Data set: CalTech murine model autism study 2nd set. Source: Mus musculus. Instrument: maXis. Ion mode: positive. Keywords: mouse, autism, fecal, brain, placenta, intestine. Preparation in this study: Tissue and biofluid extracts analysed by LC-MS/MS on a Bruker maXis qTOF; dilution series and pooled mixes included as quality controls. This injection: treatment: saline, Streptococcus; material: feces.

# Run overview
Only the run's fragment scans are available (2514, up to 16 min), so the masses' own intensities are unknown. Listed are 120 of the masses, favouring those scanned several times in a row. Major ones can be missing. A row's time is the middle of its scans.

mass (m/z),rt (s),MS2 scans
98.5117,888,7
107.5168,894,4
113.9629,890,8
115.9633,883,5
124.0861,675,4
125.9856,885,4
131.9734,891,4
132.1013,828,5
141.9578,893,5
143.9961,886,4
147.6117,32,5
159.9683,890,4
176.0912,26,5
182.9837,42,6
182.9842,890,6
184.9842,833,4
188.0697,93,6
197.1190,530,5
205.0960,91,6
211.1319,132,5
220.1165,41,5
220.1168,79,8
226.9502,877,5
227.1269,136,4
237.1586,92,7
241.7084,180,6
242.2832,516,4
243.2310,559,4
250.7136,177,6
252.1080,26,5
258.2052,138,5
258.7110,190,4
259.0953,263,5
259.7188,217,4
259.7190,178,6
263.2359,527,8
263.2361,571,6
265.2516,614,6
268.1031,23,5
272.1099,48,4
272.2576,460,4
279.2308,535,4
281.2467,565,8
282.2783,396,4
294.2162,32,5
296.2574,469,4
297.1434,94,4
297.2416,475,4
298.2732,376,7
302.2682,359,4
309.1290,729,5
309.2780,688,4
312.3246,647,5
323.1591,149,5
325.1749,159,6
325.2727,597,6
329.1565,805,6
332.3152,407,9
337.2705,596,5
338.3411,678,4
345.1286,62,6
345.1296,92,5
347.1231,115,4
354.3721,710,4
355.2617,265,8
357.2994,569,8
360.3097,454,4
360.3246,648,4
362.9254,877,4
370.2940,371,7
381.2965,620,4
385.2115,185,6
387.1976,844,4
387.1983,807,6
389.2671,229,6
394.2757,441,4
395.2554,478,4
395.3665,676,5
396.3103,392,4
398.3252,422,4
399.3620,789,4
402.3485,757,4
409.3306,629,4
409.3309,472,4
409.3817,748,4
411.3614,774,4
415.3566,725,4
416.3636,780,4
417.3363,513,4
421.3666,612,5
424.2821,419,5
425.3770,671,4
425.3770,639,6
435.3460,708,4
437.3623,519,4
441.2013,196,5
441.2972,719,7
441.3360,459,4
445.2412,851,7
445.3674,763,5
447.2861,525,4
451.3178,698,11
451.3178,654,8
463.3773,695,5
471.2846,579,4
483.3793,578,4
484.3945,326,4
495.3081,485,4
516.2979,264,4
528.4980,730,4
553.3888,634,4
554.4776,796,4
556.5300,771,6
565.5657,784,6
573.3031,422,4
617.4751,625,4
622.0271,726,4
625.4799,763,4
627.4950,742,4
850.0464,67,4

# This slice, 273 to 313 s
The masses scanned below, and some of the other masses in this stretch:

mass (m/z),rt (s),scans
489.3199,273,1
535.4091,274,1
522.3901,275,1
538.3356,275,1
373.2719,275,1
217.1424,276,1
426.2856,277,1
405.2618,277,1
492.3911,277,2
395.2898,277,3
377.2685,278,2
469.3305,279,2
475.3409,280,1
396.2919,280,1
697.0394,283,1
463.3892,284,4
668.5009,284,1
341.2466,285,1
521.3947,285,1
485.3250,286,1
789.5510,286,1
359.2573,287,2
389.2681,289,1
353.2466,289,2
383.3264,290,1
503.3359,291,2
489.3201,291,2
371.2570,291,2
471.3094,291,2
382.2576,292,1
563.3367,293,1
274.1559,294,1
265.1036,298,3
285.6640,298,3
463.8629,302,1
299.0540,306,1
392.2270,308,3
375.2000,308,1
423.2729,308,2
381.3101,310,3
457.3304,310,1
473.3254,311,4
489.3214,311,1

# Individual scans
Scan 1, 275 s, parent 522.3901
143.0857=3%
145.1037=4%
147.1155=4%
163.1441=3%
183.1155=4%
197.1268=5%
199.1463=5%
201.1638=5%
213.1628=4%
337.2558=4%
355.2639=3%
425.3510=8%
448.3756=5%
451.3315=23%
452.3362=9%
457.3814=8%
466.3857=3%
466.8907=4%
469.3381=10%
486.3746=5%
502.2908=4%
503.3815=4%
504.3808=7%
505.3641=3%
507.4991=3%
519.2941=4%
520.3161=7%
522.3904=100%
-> Ion formula probably C29H52N3O5+. Confidence 0.58.
Chance of each structure: CC(CCC(=O)NCCCCNC(N)=O)C1CCC2C3C(O)C(O)C4CC(O)CCC4(C)C3CCC12C as [M+H]+ (13%); C=CC(=O)NCCNC(=O)CCC(C)C1CCC2C3C(O)CC4CC(O)CCC4(C)C3CC(O)C12C as [M+NH4]+ (5%); something else (82%)
Fragment ions: 522.3904 precursor; 469.3381 C29H45N2O3+ (2 H2O + NH3 lost); 466.3857 C28H52NO4+ (CN2O lost); 451.3315 C29H43N2O2+; 448.3756 C28H50NO3+ (CH2N2O2 lost); 425.3510 C28H45N2O+; 213.1628 C16H21+; 199.1463 C15H19+; 197.1268 C10H17N2O2+; 183.1155 C14H15+; 163.1441 C7H19N2O2+; 147.1155 C11H15+; 143.0857 C11H11+

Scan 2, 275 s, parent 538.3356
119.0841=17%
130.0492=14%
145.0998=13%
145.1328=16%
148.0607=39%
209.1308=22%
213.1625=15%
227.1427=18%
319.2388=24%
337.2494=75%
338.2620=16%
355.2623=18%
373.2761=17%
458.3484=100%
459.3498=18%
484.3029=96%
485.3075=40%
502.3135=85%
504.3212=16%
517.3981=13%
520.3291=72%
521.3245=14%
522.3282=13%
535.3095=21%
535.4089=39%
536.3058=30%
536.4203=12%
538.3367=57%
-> Ion C29H48NO8+, likely [M+H]+ of C29H47NO8; structure open.

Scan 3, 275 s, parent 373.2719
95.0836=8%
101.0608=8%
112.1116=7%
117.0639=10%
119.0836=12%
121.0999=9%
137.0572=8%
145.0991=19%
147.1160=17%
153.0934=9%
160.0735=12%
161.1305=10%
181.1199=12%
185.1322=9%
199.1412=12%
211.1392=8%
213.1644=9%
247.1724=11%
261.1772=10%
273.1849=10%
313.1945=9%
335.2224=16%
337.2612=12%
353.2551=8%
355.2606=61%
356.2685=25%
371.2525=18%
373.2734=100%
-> Composition C24H37O3+; not identified further.

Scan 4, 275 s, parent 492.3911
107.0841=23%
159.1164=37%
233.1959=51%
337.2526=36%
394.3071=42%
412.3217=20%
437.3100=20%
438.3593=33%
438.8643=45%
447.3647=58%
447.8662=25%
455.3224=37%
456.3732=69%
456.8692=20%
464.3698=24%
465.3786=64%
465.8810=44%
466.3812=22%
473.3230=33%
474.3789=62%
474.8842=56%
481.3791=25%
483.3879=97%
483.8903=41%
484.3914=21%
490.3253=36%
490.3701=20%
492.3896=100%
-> Neutral losses: H2O to 474.3789, HCN to 465.3786, 3 H2O to 438.3593. By mass alone: 159.1164 C12H15+. No confident formula. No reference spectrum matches.

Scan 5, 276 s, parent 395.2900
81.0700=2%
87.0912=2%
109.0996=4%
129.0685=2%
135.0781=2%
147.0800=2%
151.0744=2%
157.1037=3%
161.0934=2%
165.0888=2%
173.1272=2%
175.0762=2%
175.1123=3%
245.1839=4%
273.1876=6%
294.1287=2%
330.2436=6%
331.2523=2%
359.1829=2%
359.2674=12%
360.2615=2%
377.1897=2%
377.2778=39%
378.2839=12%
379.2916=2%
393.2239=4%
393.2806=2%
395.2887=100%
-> Ion formula probably C22H39N2O4+. A better scan would help confirm this. Confidence 0.81.
Fragment ions: 395.2887 precursor; 377.2778 C22H37N2O3+ (H2O lost); 359.2674 C22H35N2O2+ (2 H2O lost); 245.1839 C12H25N2O3+; 173.1272 C8H17N2O2+; 151.0744 C9H11O2+; 147.0800 C10H11O+; 129.0685 C10H9+; 87.0912 C4H11N2+; 81.0700 C6H9+

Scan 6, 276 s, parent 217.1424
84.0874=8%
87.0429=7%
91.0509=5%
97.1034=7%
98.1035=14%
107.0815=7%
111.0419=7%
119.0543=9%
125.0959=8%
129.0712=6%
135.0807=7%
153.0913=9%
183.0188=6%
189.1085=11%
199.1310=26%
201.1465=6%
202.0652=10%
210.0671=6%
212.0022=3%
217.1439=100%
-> Neutral losses: H2O to 199.1310. By mass alone: 125.0959 C8H13O+, 87.0429 C4H7O2+. No confident formula. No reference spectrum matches.

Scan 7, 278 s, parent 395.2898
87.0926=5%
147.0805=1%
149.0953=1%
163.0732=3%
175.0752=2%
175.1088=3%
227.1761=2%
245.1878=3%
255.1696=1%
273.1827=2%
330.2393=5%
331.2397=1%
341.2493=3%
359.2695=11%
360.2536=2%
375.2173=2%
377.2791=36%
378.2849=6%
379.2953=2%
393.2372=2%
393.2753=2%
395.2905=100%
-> Ion formula probably C22H39N2O4+. A better scan would help confirm this. Confidence 0.81.
Fragment ions: 395.2905 precursor; 377.2791 C22H37N2O3+ (H2O lost); 255.1696 C13H23N2O3+; 245.1878 C17H25O+; 175.0752 C11H11O2+; 149.0953 C10H13O+; 147.0805 C10H11O+

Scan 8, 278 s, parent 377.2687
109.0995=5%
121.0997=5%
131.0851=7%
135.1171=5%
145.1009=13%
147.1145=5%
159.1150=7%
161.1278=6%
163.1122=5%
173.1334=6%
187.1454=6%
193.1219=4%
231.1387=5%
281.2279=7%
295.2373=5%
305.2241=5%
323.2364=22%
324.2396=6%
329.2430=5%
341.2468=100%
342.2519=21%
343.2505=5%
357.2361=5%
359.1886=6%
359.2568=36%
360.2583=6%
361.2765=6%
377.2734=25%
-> Composition C23H37O4+; not identified further. A better scan would help confirm this. Confidence 0.97.
Fragment ions: 359.2568 C23H35O3+ (H2O lost); 341.2468 C23H33O2+ (2 H2O lost); 323.2364 C23H31O+ (3 H2O lost); 305.2241 C23H29+; 193.1219 C12H17O2+; 145.1009 C11H13+; 135.1171 C10H15+; 131.0851 C10H11+; 121.0997 C9H13+

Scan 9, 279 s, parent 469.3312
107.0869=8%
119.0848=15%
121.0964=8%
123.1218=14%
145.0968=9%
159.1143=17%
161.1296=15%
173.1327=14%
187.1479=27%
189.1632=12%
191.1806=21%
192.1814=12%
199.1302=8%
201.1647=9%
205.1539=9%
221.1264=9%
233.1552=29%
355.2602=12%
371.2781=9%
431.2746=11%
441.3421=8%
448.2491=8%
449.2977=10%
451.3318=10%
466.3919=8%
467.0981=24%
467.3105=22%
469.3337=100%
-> By mass alone: 145.0968 C6H13N2O2+, 121.0964 C4H13N2O2+, 119.0848 C9H11+. No confident formula. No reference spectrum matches.

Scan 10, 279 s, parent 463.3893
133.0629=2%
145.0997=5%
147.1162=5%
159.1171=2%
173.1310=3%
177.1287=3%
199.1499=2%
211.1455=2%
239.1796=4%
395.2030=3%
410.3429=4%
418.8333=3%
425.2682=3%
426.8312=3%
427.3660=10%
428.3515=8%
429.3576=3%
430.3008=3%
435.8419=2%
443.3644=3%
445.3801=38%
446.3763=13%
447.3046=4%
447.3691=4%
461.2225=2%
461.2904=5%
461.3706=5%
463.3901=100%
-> Neutral losses: H2O + NH3 to 428.3515, 2 H2O to 427.3660. By mass alone: 173.1310 C13H17+, 147.1162 C11H15+, 145.0997 C11H13+. No confident formula. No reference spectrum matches.

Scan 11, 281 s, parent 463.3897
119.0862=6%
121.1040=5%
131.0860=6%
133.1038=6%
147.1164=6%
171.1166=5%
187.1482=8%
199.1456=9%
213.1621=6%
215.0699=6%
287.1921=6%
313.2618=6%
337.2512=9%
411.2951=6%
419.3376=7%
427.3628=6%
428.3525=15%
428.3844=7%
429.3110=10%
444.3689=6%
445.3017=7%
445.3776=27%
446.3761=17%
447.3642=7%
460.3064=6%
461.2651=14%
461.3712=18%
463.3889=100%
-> Ion formula probably C28H51N2O3+. A better scan would help confirm this.

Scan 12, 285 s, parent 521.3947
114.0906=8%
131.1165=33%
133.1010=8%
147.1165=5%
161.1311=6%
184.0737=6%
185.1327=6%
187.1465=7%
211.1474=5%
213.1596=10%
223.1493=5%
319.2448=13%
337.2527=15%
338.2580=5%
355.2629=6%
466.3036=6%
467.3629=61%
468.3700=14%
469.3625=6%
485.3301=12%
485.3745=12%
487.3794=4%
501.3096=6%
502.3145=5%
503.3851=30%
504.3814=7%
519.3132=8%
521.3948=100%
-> Ion C30H53N2O5+, likely [M+H]+ of C30H52N2O5; structure open. Confidence 0.79. Class: Steroids and steroid derivatives.
Chance of each structure for C30H52N2O5 [M+H]+: CC(CCC(=O)N1CCN(CCO)CC1)C1CCC2C3C(O)CC4CC(O)CCC4(C)C3CC(O)C12C (9%); CCCNC(=O)CCNC(=O)CCC(C)C1CCC2C3C(O)CC4CC(O)CCC4(C)C3CC(O)C12C (7%); CC(=O)NCCCCNC(=O)CCC(C)C1CCC2C3C(O)C(O)C4CC(O)CCC4(C)C3CCC12C (in silico) (4%); something else (80%)
Fragment ions: 521.3948 precursor; 469.3625 C26H49N2O5+ (C4H4 lost); 468.3700 C30H48N2O2+•; 467.3629 C30H47N2O2+ (3 H2O lost); 319.2448 C17H35O5+; 213.1596 C11H21N2O2+; 211.1474 C16H19+; 187.1465 C14H19+; 161.1311 C12H17+; 147.1165 C11H15+; 133.1010 C10H13+; 131.1165 C6H15N2O+; 114.0906 C6H12NO+

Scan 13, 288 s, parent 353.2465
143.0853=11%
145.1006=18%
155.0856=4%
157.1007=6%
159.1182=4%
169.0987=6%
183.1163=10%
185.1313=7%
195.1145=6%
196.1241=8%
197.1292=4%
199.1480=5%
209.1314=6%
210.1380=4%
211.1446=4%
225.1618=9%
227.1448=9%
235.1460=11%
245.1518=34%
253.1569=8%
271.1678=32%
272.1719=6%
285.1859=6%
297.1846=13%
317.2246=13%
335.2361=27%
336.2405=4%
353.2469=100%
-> Composition C24H33O2+; not identified further. Confidence 1.00. Class: Steroids and steroid derivatives. Possibly formed in the source.
Fragment ions: 353.2469 precursor; 335.2361 C24H31O+ (H2O lost); 317.2246 C24H29+ (2 H2O lost); 297.1846 C20H25O2+ (C4H8 lost); 271.1678 C18H23O2+ (C6H10 lost); 253.1569 C18H21O+; 245.1518 C16H21O2+; 235.1460 C18H19+; 225.1618 C17H21+; 209.1314 C16H17+; 199.1480 C15H19+; 196.1241 C15H16+•; 185.1313 C14H17+; 183.1163 C14H15+; 157.1007 C12H13+; 155.0856 C12H11+; 145.1006 C11H13+; 143.0853 C11H11+

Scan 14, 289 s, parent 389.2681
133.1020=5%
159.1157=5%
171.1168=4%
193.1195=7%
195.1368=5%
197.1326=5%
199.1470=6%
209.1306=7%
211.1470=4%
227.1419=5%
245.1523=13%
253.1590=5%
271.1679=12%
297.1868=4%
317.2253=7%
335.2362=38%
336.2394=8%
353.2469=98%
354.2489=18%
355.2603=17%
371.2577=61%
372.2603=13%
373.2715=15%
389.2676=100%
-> Composition C24H37O4+; not identified further. Confidence 1.00. Class: Steroids and steroid derivatives.
Fragment ions: 389.2676 precursor; 371.2577 C24H35O3+ (H2O lost); 353.2469 C24H33O2+ (2 H2O lost); 335.2362 C24H31O+ (3 H2O lost); 317.2253 C24H29+; 271.1679 C18H23O2+; 245.1523 C16H21O2+; 227.1419 C16H19O+; 211.1470 C16H19+; 209.1306 C16H17+; 199.1470 C15H19+; 195.1368 C12H19O2+; 171.1168 C13H15+; 159.1157 C12H15+

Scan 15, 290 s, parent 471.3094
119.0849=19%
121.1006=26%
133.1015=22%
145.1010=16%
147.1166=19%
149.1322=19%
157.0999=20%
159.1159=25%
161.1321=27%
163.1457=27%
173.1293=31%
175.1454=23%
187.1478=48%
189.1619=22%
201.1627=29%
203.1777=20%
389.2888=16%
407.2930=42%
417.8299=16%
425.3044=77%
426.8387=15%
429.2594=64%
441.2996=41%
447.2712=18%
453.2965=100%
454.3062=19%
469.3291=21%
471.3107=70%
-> Composition C29H43O5+; not identified further. Confidence 1.00.
Fragment ions: 471.3107 precursor; 454.3062 C29H42O4+•; 453.2965 C29H41O4+ (H2O lost); 441.2996 C28H41O4+ (CH2O lost); 429.2594 C26H37O5+ (C3H6 lost); 425.3044 C28H41O3+ (CH2O2 lost); 407.2930 C28H39O2+ (CH2O2 + H2O lost); 203.1777 C15H23+; 201.1627 C15H21+; 189.1619 C14H21+; 187.1478 C14H19+; 161.1321 C12H17+; 159.1159 C12H15+; 157.0999 C12H13+; 149.1322 C11H17+; 147.1166 C11H15+; 145.1010 C11H13+; 133.1015 C10H13+; 121.1006 C9H13+; 119.0849 C9H11+

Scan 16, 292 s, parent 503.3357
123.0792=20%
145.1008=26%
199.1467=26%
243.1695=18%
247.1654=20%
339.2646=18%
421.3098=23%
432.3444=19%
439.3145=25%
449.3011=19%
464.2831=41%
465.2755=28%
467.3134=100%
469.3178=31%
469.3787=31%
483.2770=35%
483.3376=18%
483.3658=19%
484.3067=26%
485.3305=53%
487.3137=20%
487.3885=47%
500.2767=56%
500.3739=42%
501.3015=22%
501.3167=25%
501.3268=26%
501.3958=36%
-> Neutral losses: 2 H2O to 467.3134. By mass alone: 145.1008 C11H13+. No confident formula. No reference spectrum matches.

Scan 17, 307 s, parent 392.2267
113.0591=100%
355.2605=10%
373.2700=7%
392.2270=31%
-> Ion formula probably C18H34NO8+. This spectrum alone may not be enough to confirm it. Confidence 0.65.
Chance of each structure for C18H30O8 [M+NH4]+: 9-(8-carboxyoctanoylperoxy)-9-oxononanoic acid, O=C(O)CCCCCCCC(=O)OOC(=O)CCCCCCCC(=O)O (35%); something else (65%)
Fragment ions: 392.2270 precursor; 113.0591 C6H9O2+

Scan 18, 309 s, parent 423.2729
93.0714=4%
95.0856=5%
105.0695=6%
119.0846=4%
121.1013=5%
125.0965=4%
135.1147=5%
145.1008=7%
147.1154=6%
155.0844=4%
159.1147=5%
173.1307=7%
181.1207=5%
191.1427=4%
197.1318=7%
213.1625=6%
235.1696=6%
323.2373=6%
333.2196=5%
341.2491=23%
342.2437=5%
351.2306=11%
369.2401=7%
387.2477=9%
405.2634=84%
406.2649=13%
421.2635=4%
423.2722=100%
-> Ion C24H39O6+, likely [M+H]+ of C24H38O6; structure open. Confidence 0.89.
Fragment ions: 423.2722 precursor; 405.2634 C24H37O5+ (H2O lost); 369.2401 C24H33O3+ (3 H2O lost); 351.2306 C24H31O2+; 333.2196 C24H29O+; 213.1625 C16H21+; 197.1318 C15H17+; 191.1427 C13H19O+; 181.1207 C11H17O2+; 173.1307 C13H17+; 155.0844 C12H11+; 147.1154 C11H15+; 145.1008 C11H13+; 121.1013 C9H13+; 119.0846 C9H11+; 105.0695 C8H9+; 95.0856 C7H11+

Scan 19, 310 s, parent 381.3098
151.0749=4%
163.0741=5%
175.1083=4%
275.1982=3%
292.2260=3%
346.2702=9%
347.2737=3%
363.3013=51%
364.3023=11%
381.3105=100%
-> Ion formula probably C22H41N2O3+. A better scan would help confirm this.

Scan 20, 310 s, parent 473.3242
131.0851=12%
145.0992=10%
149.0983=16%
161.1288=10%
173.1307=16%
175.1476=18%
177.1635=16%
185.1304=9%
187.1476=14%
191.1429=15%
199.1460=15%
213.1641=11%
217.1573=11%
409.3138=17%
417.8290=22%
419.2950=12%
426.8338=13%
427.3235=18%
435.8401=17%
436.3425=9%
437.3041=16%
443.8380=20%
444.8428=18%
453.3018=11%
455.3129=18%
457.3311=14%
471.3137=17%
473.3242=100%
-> Ion formula probably C29H45O5+.

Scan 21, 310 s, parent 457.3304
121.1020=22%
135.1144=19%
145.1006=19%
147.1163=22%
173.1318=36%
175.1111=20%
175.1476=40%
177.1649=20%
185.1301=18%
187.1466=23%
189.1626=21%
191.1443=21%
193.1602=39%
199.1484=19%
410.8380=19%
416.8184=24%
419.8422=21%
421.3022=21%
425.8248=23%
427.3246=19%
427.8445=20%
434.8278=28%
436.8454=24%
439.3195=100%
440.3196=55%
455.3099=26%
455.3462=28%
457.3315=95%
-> Composition C29H45O4+; not identified further.

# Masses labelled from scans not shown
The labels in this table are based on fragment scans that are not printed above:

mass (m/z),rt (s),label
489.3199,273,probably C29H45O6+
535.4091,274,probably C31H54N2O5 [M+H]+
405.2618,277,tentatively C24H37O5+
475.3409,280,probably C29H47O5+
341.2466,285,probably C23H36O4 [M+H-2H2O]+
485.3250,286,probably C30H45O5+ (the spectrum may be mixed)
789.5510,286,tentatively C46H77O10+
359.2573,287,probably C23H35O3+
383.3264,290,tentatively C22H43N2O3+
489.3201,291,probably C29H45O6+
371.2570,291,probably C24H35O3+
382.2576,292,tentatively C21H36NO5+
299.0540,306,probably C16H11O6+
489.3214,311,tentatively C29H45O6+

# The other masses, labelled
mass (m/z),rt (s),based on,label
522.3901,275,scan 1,tentatively C29H52N3O5+
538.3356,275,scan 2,probably C29H47NO8 [M+H]+
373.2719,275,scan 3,probably C24H37O3+
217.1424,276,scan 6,unknown
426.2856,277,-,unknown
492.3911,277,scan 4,unknown
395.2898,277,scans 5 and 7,tentatively C22H39N2O4+
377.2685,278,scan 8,probably C23H37O4+
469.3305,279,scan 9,unknown
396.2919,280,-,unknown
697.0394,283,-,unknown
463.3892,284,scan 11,tentatively C28H51N2O3+
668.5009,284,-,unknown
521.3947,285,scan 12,probably C30H52N2O5 [M+H]+
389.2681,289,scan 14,C24H37O4+
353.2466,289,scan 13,C24H33O2+
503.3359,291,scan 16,unknown
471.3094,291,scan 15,C29H43O5+
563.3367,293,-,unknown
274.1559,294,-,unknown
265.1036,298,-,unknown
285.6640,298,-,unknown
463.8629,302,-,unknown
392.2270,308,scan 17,tentatively C18H34NO8+
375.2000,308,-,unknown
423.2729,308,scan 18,probably C24H38O6 [M+H]+
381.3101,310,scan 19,tentatively C22H41N2O3+
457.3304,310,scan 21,probably C29H45O4+
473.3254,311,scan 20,tentatively C29H45O5+